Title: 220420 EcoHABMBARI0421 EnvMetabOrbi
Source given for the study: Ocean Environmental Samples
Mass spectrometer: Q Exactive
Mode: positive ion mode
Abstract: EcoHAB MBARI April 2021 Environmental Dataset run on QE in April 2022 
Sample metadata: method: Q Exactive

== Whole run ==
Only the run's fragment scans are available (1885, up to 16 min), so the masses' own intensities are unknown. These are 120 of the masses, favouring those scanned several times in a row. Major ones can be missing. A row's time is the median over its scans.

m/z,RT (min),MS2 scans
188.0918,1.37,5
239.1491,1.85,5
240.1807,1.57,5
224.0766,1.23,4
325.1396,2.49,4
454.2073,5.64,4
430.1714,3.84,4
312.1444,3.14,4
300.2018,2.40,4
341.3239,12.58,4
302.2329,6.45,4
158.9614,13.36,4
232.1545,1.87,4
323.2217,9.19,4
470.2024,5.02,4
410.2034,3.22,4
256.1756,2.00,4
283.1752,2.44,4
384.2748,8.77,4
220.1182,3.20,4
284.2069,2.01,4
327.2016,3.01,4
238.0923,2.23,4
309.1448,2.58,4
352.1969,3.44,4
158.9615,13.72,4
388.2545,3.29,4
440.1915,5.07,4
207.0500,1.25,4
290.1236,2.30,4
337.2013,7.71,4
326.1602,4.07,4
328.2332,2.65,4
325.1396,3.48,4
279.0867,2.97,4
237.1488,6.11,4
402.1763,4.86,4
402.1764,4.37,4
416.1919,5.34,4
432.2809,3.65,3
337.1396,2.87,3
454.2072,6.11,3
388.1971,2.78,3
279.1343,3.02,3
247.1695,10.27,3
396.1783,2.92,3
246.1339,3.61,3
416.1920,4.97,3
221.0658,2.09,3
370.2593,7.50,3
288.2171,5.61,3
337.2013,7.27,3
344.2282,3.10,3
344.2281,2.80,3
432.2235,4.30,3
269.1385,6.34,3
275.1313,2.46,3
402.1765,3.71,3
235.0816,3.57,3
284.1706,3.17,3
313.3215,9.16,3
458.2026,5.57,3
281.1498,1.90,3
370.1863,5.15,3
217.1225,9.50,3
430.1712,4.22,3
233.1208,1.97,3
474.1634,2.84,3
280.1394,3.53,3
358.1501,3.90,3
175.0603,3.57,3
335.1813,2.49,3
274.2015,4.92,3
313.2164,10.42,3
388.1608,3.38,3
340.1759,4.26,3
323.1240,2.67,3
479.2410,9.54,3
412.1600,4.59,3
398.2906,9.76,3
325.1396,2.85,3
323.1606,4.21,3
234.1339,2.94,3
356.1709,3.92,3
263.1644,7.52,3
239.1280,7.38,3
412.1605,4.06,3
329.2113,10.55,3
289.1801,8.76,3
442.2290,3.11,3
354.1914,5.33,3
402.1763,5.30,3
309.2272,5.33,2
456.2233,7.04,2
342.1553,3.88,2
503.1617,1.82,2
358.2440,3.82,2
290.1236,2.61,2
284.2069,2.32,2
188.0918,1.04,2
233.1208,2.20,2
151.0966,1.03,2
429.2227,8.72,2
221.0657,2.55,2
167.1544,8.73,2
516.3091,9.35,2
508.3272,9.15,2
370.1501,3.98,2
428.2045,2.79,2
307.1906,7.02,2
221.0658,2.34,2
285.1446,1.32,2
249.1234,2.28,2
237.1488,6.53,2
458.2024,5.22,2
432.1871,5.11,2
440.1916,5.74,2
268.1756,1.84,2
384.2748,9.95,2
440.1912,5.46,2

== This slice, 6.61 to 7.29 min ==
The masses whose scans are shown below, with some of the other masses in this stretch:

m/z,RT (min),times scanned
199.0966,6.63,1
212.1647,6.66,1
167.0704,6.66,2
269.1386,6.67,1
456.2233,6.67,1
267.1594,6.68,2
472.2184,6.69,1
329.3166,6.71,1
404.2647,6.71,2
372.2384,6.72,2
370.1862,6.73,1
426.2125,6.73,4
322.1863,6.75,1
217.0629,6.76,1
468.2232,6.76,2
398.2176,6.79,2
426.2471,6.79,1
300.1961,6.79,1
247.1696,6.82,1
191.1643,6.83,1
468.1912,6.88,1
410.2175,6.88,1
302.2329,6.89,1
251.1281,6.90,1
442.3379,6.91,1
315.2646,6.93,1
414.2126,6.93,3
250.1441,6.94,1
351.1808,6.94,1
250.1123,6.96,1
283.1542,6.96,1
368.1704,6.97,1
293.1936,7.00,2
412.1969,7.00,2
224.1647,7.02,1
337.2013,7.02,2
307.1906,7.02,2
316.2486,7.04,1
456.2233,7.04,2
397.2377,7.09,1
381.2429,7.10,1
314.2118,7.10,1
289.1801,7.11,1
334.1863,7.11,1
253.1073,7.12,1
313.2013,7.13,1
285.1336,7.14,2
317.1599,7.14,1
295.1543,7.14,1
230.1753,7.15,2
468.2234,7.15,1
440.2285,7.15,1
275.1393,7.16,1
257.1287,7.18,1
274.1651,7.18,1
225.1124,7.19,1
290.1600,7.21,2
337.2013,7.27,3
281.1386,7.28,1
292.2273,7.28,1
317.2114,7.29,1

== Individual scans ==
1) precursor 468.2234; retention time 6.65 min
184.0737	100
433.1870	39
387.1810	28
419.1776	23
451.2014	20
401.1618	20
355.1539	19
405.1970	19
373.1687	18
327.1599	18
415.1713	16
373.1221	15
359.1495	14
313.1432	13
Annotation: Neutral losses: H2O + NH3 to 433.1870. No confident formula. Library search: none.

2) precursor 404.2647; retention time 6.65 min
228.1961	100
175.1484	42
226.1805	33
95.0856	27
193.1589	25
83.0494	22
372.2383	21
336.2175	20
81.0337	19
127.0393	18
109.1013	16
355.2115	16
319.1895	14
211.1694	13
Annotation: Ion C20H38NO7+, likely [M+H]+ of C20H37NO7; structure open.
Fragment ions: 81.0337 C5H5O+; 83.0494 C5H7O+; 95.0856 C7H11+; 109.1013 C8H13+; 127.0393 C6H7O3+; 175.1484 C13H19+; 193.1589 C13H21O+; 211.1694 C13H23O2+; 226.1805 C13H24NO2+; 228.1961 C13H26NO2+; 336.2175 C19H30NO4+; 355.2115 C19H31O6+; 372.2383 C19H34NO6+

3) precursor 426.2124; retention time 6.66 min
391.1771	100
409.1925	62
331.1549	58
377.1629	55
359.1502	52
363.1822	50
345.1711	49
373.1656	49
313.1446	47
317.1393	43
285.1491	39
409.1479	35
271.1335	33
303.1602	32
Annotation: Ion C21H32NO8+, likely [M+NH4]+ of C21H28O8; structure open.
Fragment ions: 285.1491 C18H21O3+; 303.1602 C18H23O4+; 313.1446 C19H21O4+; 317.1393 C18H21O5+; 331.1549 C19H23O5+; 345.1711 C20H25O5+; 359.1502 C20H23O6+; 373.1656 C21H25O6+

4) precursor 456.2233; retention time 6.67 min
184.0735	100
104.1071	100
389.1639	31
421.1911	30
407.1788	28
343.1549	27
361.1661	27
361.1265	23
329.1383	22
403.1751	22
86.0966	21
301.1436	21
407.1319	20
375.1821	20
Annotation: By mass alone: 104.1071 C5H14NO+, 86.0966 C5H12N+. No confident formula. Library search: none.

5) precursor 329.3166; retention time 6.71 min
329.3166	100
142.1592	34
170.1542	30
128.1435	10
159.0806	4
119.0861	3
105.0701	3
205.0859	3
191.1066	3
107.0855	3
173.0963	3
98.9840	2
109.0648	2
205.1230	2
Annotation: Ion C19H41N2O2+, likely [M+H]+ of C19H40N2O2; structure open. A better scan would help confirm this.
Fragment ions: 105.0701 C8H9+; 107.0855 C8H11+; 109.0648 C7H9O+; 119.0861 C9H11+; 128.1435 C8H18N+; 142.1592 C9H20N+; 170.1542 C10H20NO+; 329.3166 C19H41N2O2+ (precursor)

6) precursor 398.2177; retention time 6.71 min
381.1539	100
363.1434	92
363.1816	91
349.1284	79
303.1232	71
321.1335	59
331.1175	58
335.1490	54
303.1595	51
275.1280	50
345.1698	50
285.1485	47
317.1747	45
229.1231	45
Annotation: Ion C20H32NO7+, likely [M+NH4]+ of C20H28O7; structure open.
Fragment ions: 285.1485 C18H21O3+; 303.1232 C17H19O5+; 303.1595 C18H23O4+; 317.1747 C19H25O4+; 321.1335 C17H21O6+; 335.1490 C18H23O6+; 345.1698 C20H25O5+; 363.1816 C20H27O6+

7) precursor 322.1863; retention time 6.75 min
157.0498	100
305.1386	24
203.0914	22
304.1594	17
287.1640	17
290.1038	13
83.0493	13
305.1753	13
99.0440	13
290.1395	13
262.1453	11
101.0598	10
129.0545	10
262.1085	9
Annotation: Ion C14H28NO7+, likely [M+NH4]+ of C14H24O7; structure open. A better scan would help confirm this.
Fragment ions: 83.0493 C5H7O+; 99.0440 C5H7O2+; 101.0598 C5H9O2+; 129.0545 C6H9O3+; 157.0498 C7H9O4+; 203.0914 C9H15O5+

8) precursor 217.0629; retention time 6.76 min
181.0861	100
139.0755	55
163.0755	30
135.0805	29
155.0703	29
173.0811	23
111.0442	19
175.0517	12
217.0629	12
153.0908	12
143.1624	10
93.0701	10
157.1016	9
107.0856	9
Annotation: Best ion formula, uncertain: C10H14ClO3+.
Possible structures for C10H13ClO3 [M+H]+ (probability): 5-(chloromethyl)-1,2,3-trimethoxybenzene, COc1cc(CCl)cc(OC)c1OC 0.12; CC1OC(=O)C=CCC=CC(Cl)C1O (in silico) 0.05; something else 0.83
Fragment ions: 93.0701 C7H9+; 107.0856 C8H11+; 111.0442 C6H7O2+; 135.0805 C9H11O+; 139.0755 C8H11O2+; 153.0908 C9H13O2+; 155.0703 C8H11O3+; 163.0755 C10H11O2+; 175.0517 C8H12ClO2+; 181.0861 C10H13O3+; 217.0629 C10H14ClO3+ (precursor)

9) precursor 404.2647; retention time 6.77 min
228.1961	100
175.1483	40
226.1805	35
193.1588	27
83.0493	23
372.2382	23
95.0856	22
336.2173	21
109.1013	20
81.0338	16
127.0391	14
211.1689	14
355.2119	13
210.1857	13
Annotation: Ion C20H38NO7+, likely [M+H]+ of C20H37NO7; structure open.
Fragment ions: 81.0338 C5H5O+; 83.0493 C5H7O+; 95.0856 C7H11+; 109.1013 C8H13+; 127.0391 C6H7O3+; 175.1483 C13H19+; 193.1588 C13H21O+; 210.1857 C13H24NO+; 211.1689 C13H23O2+; 226.1805 C13H24NO2+; 228.1961 C13H26NO2+; 336.2173 C19H30NO4+; 355.2119 C19H31O6+; 372.2382 C19H34NO6+

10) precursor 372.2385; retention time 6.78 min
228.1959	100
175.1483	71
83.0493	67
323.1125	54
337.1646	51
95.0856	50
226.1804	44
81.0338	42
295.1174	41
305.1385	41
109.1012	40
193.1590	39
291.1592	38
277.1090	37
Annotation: Best ion formula, uncertain: C19H34NO6+. The call may need more than this one scan.
Fragment ions: 81.0338 C5H5O+; 83.0493 C5H7O+; 95.0856 C7H11+; 109.1012 C8H13+; 175.1483 C13H19+; 193.1590 C13H21O+; 226.1804 C13H24NO2+; 228.1959 C13H26NO2+; 291.1592 C17H23O4+

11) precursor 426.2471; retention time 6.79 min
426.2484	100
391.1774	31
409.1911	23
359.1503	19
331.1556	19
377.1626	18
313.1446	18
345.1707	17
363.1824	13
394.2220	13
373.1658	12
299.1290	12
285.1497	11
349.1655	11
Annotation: Elutes with scan 2, and together they fit one molecule, C20H37NO7, as [M+H]+ there and [M+Na]+ here. The ion is then C20H37NNaO7+.

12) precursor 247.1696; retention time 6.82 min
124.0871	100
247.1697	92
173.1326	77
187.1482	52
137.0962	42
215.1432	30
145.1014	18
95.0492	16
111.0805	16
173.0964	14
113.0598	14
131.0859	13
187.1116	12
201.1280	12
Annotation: Ion formula C16H23O2+; adduct and structure open.
Fragment ions: 95.0492 C6H7O+; 111.0805 C7H11O+; 113.0598 C6H9O2+; 131.0859 C10H11+; 137.0962 C9H13O+; 145.1014 C11H13+; 173.0964 C12H13O+; 173.1326 C13H17+; 187.1116 C13H15O+; 187.1482 C14H19+; 201.1280 C14H17O+; 215.1432 C15H19O+; 247.1697 C16H23O2+ (precursor)

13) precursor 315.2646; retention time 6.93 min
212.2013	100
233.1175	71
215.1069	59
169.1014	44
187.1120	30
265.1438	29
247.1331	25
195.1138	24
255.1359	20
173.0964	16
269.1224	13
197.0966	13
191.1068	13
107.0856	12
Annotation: Best ion formula, uncertain: C17H35N2O3+. Much of the strong signal is not assigned to this ion.

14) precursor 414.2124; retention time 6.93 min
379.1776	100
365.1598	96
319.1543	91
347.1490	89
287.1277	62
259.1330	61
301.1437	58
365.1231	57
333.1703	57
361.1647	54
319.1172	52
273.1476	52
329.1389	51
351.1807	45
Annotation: Ion C20H32NO8+, likely [M+NH4]+ of C20H28O8; structure open.
Fragment ions: 287.1277 C17H19O4+; 301.1437 C18H21O4+; 319.1172 C17H19O6+; 319.1543 C18H23O5+; 329.1389 C19H21O5+; 333.1703 C19H25O5+; 347.1490 C19H23O6+; 351.1807 C19H27O6+; 361.1647 C20H25O6+; 365.1598 C19H25O7+

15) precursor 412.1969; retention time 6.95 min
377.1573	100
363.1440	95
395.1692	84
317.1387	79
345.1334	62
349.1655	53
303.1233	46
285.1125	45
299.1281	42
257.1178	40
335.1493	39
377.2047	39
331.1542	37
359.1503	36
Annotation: Ion C20H30NO8+, likely [M+NH4]+ of C20H26O8; structure open.
Fragment ions: 285.1125 C17H17O4+; 299.1281 C18H19O4+; 303.1233 C17H19O5+; 317.1387 C18H21O5+; 331.1542 C19H23O5+; 335.1493 C18H23O6+; 345.1334 C19H21O6+; 349.1655 C19H25O6+; 359.1503 C20H23O6+; 363.1440 C19H23O7+

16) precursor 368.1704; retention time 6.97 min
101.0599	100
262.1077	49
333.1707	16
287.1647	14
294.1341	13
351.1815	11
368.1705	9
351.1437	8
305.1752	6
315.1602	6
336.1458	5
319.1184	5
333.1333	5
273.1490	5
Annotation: Best ion formula, uncertain: C18H26NO7+.
Fragment ions: 101.0599 C5H9O2+; 262.1077 C14H16NO4+; 273.1490 C17H21O3+; 294.1341 C15H20NO5+; 319.1184 C17H19O6+; 333.1333 C18H21O6+; 351.1437 C18H23O7+; 368.1705 C18H26NO7+ (precursor)

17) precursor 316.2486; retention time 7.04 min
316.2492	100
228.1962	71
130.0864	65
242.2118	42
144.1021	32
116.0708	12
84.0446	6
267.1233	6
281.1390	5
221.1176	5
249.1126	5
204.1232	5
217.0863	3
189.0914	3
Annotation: Best ion formula, uncertain: C17H34NO4+.
Fragment ions: 84.0446 C4H6NO+; 116.0708 C5H10NO2+; 130.0864 C6H12NO2+; 144.1021 C7H14NO2+; 204.1232 C9H18NO4+; 228.1962 C13H26NO2+; 242.2118 C14H28NO2+; 316.2492 C17H34NO4+ (precursor)

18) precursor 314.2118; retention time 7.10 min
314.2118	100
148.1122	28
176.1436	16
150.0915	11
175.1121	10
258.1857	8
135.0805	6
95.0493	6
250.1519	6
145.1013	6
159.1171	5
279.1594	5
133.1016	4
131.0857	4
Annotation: Best ion formula, uncertain: C20H28NO2+.
Fragment ions: 95.0493 C6H7O+; 131.0857 C10H11+; 133.1016 C10H13+; 135.0805 C9H11O+; 145.1013 C11H13+; 148.1122 C10H14N+; 150.0915 C9H12NO+; 159.1171 C12H15+; 175.1121 C12H15O+; 176.1436 C12H18N+; 258.1857 C17H24NO+; 314.2118 C20H28NO2+ (precursor)

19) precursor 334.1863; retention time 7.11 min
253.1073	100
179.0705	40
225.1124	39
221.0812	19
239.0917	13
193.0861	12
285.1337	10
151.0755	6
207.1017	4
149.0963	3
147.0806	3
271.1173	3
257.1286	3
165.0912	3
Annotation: Ion C15H28NO7+, likely [M+NH4]+ of C15H24O7; structure open.
Fragment ions: 151.0755 C9H11O2+; 179.0705 C10H11O3+; 207.1017 C12H15O3+; 221.0812 C12H13O4+; 225.1124 C12H17O4+; 239.0917 C12H15O5+; 253.1073 C13H17O5+; 285.1337 C14H21O6+

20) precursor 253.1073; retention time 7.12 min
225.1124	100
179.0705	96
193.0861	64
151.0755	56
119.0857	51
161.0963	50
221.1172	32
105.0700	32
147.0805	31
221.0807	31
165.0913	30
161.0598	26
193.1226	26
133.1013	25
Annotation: Ion formula C13H17O5+; adduct and structure open.
Fragment ions: 105.0700 C8H9+; 119.0857 C9H11+; 133.1013 C10H13+; 147.0805 C10H11O+; 151.0755 C9H11O2+; 161.0598 C10H9O2+; 161.0963 C11H13O+; 165.0913 C10H13O2+; 179.0705 C10H11O3+; 193.0861 C11H13O3+; 221.0807 C12H13O4+; 225.1124 C12H17O4+

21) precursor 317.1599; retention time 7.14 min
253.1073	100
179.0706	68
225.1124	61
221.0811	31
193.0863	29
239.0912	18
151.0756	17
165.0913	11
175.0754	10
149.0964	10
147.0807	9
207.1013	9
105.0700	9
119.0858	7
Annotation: Appears at about the same time as scan 19, and the two masses fit one molecule, C15H24O7, as [M+NH4]+ there and [M+H]+ here. So this ion is probably C15H25O7+.
Fragment ions: 105.0700 C8H9+; 119.0858 C9H11+; 147.0807 C10H11O+; 149.0964 C10H13O+; 151.0756 C9H11O2+; 165.0913 C10H13O2+; 207.1013 C12H15O3+; 221.0811 C12H13O4+; 225.1124 C12H17O4+; 239.0912 C12H15O5+; 253.1073 C13H17O5+

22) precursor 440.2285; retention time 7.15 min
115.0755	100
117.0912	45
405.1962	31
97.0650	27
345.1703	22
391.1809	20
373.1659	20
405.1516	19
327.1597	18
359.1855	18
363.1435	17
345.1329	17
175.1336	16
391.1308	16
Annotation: Ion C22H34NO8+, likely [M+NH4]+ of C22H30O8; structure open.
Fragment ions: 97.0650 C6H9O+; 115.0755 C6H11O2+; 117.0912 C6H13O2+; 175.1336 C9H19O3+; 327.1597 C20H23O4+; 345.1329 C19H21O6+; 345.1703 C20H25O5+; 359.1855 C21H27O5+; 363.1435 C19H23O7+; 373.1659 C21H25O6+

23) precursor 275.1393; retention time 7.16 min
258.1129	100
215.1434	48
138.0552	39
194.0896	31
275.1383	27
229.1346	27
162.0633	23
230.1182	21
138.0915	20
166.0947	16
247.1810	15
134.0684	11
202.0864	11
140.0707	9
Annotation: Ion C15H19N2O3+, likely [M+H]+ of C15H18N2O3; structure open.
Fragment ions: 138.0552 C7H8NO2+; 138.0915 C8H12NO+; 140.0707 C7H10NO2+; 202.0864 C12H12NO2+; 229.1346 C14H17N2O+; 230.1182 C14H16NO2+; 258.1129 C15H16NO3+; 275.1383 C15H19N2O3+ (precursor)

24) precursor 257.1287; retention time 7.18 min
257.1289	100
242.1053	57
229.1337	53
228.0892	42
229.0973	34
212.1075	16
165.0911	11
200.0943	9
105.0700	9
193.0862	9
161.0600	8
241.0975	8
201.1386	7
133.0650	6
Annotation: Elutes with scan 23, and together they fit one molecule, C15H18N2O3, as [M+H]+ there and [M+H-H2O]+ here. That would make the ion C15H17N2O2+.
Fragment ions: 105.0700 C8H9+; 133.0650 C9H9O+; 161.0600 C10H9O2+; 165.0911 C10H13O2+; 200.0943 C12H12N2O+•; 201.1386 C13H17N2+; 212.1075 C14H14NO+; 228.0892 C13H12N2O2+•; 229.0973 C13H13N2O2+; 229.1337 C14H17N2O+; 241.0975 C14H13N2O2+; 242.1053 C14H14N2O2+•; 257.1289 C15H17N2O2+ (precursor)

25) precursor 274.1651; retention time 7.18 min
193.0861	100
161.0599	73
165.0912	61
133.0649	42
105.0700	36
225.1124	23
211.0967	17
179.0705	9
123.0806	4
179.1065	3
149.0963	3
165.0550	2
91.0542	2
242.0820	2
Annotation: Ion C13H24NO5+, likely [M+NH4]+ of C13H20O5; structure open.
Fragment ions: 105.0700 C8H9+; 133.0649 C9H9O+; 161.0599 C10H9O2+; 165.0912 C10H13O2+; 179.0705 C10H11O3+; 193.0861 C11H13O3+; 211.0967 C11H15O4+; 225.1124 C12H17O4+

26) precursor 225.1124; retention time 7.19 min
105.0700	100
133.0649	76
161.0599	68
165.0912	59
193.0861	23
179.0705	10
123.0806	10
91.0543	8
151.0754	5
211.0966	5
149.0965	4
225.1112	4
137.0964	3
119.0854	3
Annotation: Ion formula C12H17O4+; adduct and structure open.
Fragment ions: 91.0543 C7H7+; 105.0700 C8H9+; 123.0806 C8H11O+; 133.0649 C9H9O+; 149.0965 C10H13O+; 151.0754 C9H11O2+; 161.0599 C10H9O2+; 165.0912 C10H13O2+; 179.0705 C10H11O3+; 193.0861 C11H13O3+; 211.0966 C11H15O4+; 225.1112 C12H17O4+ (precursor)

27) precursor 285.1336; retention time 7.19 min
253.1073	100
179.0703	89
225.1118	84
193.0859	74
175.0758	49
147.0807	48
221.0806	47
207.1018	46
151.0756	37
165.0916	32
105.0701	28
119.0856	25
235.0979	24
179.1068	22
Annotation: Ion C14H21O6+, likely [M+H]+ of C14H20O6; structure open.
Fragment ions: 105.0701 C8H9+; 119.0856 C9H11+; 147.0807 C10H11O+; 151.0756 C9H11O2+; 165.0916 C10H13O2+; 175.0758 C11H11O2+; 179.0703 C10H11O3+; 179.1068 C11H15O2+; 193.0859 C11H13O3+; 207.1018 C12H15O3+; 221.0806 C12H13O4+; 225.1118 C12H17O4+; 253.1073 C13H17O5+

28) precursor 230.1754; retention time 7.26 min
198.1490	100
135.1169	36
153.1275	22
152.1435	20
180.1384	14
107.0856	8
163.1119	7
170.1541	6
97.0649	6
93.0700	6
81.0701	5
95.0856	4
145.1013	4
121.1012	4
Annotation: Ion C12H24NO3+, likely [M+H]+ of C12H23NO3; structure open. Class: Fatty Acyls.
Fragment ions: 81.0701 C6H9+; 93.0700 C7H9+; 95.0856 C7H11+; 97.0649 C6H9O+; 107.0856 C8H11+; 135.1169 C10H15+; 152.1435 C10H18N+; 153.1275 C10H17O+; 163.1119 C11H15O+; 170.1541 C10H20NO+; 180.1384 C11H18NO+; 198.1490 C11H20NO2+

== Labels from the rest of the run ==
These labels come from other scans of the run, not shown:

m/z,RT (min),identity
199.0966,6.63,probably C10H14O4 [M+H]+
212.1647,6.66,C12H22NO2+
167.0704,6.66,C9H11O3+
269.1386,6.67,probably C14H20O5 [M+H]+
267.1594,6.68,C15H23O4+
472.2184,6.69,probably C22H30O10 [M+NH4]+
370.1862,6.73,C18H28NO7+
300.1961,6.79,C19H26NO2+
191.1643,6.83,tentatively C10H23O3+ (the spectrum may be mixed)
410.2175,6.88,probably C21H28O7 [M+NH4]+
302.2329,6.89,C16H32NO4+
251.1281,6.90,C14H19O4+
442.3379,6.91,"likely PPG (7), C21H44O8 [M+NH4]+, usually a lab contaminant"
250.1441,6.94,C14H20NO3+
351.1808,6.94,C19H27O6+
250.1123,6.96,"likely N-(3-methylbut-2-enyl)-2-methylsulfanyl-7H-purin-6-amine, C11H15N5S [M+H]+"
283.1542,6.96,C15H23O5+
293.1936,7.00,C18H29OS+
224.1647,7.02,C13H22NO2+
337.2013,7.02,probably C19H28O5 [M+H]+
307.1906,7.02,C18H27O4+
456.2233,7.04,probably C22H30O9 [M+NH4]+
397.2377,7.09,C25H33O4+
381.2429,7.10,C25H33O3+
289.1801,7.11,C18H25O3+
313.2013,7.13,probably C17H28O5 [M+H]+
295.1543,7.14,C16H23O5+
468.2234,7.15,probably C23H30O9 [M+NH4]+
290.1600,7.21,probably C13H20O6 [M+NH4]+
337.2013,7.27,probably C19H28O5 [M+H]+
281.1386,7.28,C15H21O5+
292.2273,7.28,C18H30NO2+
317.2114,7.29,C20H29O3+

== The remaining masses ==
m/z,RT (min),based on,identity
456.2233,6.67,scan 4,unknown
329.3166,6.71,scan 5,probably C19H40N2O2 [M+H]+
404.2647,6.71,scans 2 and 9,probably C20H37NO7 [M+H]+
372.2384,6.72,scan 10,tentatively C19H34NO6+
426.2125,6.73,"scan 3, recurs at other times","probably C21H28O8 [M+NH4]+ (perhaps background, or a peak's tail)"
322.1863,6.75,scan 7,probably C14H24O7 [M+NH4]+
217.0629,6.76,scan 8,tentatively C10H14ClO3+
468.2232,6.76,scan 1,unknown
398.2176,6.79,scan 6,probably C20H28O7 [M+NH4]+
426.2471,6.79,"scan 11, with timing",probably [M+Na]+ of the molecule that gives 404.2647 (C20H37NO7)
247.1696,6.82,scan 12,C16H23O2+
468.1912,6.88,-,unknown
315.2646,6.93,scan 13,tentatively C17H35N2O3+ (the spectrum may be mixed)
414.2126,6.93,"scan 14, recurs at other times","probably C20H28O8 [M+NH4]+ (perhaps background, or a peak's tail)"
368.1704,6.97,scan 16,tentatively C18H26NO7+
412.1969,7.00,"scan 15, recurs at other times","probably C20H26O8 [M+NH4]+ (perhaps background, or a peak's tail)"
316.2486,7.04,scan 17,tentatively C17H34NO4+
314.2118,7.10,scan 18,tentatively C20H28NO2+
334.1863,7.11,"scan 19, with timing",probably [M+NH4]+ of the molecule that gives 317.1599 (C15H24O7)
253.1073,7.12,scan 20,C13H17O5+
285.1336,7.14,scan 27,probably C14H20O6 [M+H]+
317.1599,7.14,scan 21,probably C15H24O7 [M+H]+
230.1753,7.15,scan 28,probably C12H23NO3 [M+H]+
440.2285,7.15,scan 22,probably C22H30O8 [M+NH4]+
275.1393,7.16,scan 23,probably C15H18N2O3 [M+H]+
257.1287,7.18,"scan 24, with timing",probably [M+H-H2O]+ of the molecule that gives 275.1393 (C15H18N2O3)
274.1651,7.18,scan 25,probably C13H20O5 [M+NH4]+
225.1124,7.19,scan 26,C12H17O4+

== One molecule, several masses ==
- At 6.71 min, 2 masses probably come from one molecule, C20H37NO7: 404.2647 [M+H]+ and 426.2471 [M+Na]+.
- At 7.14 min, 2 masses probably come from one molecule, C15H24O7: 317.1599 [M+H]+ and 334.1863 [M+NH4]+.
- At 7.16 min, 2 masses probably come from one molecule, C15H18N2O3: 275.1393 [M+H]+ and 257.1287 [M+H-H2O]+.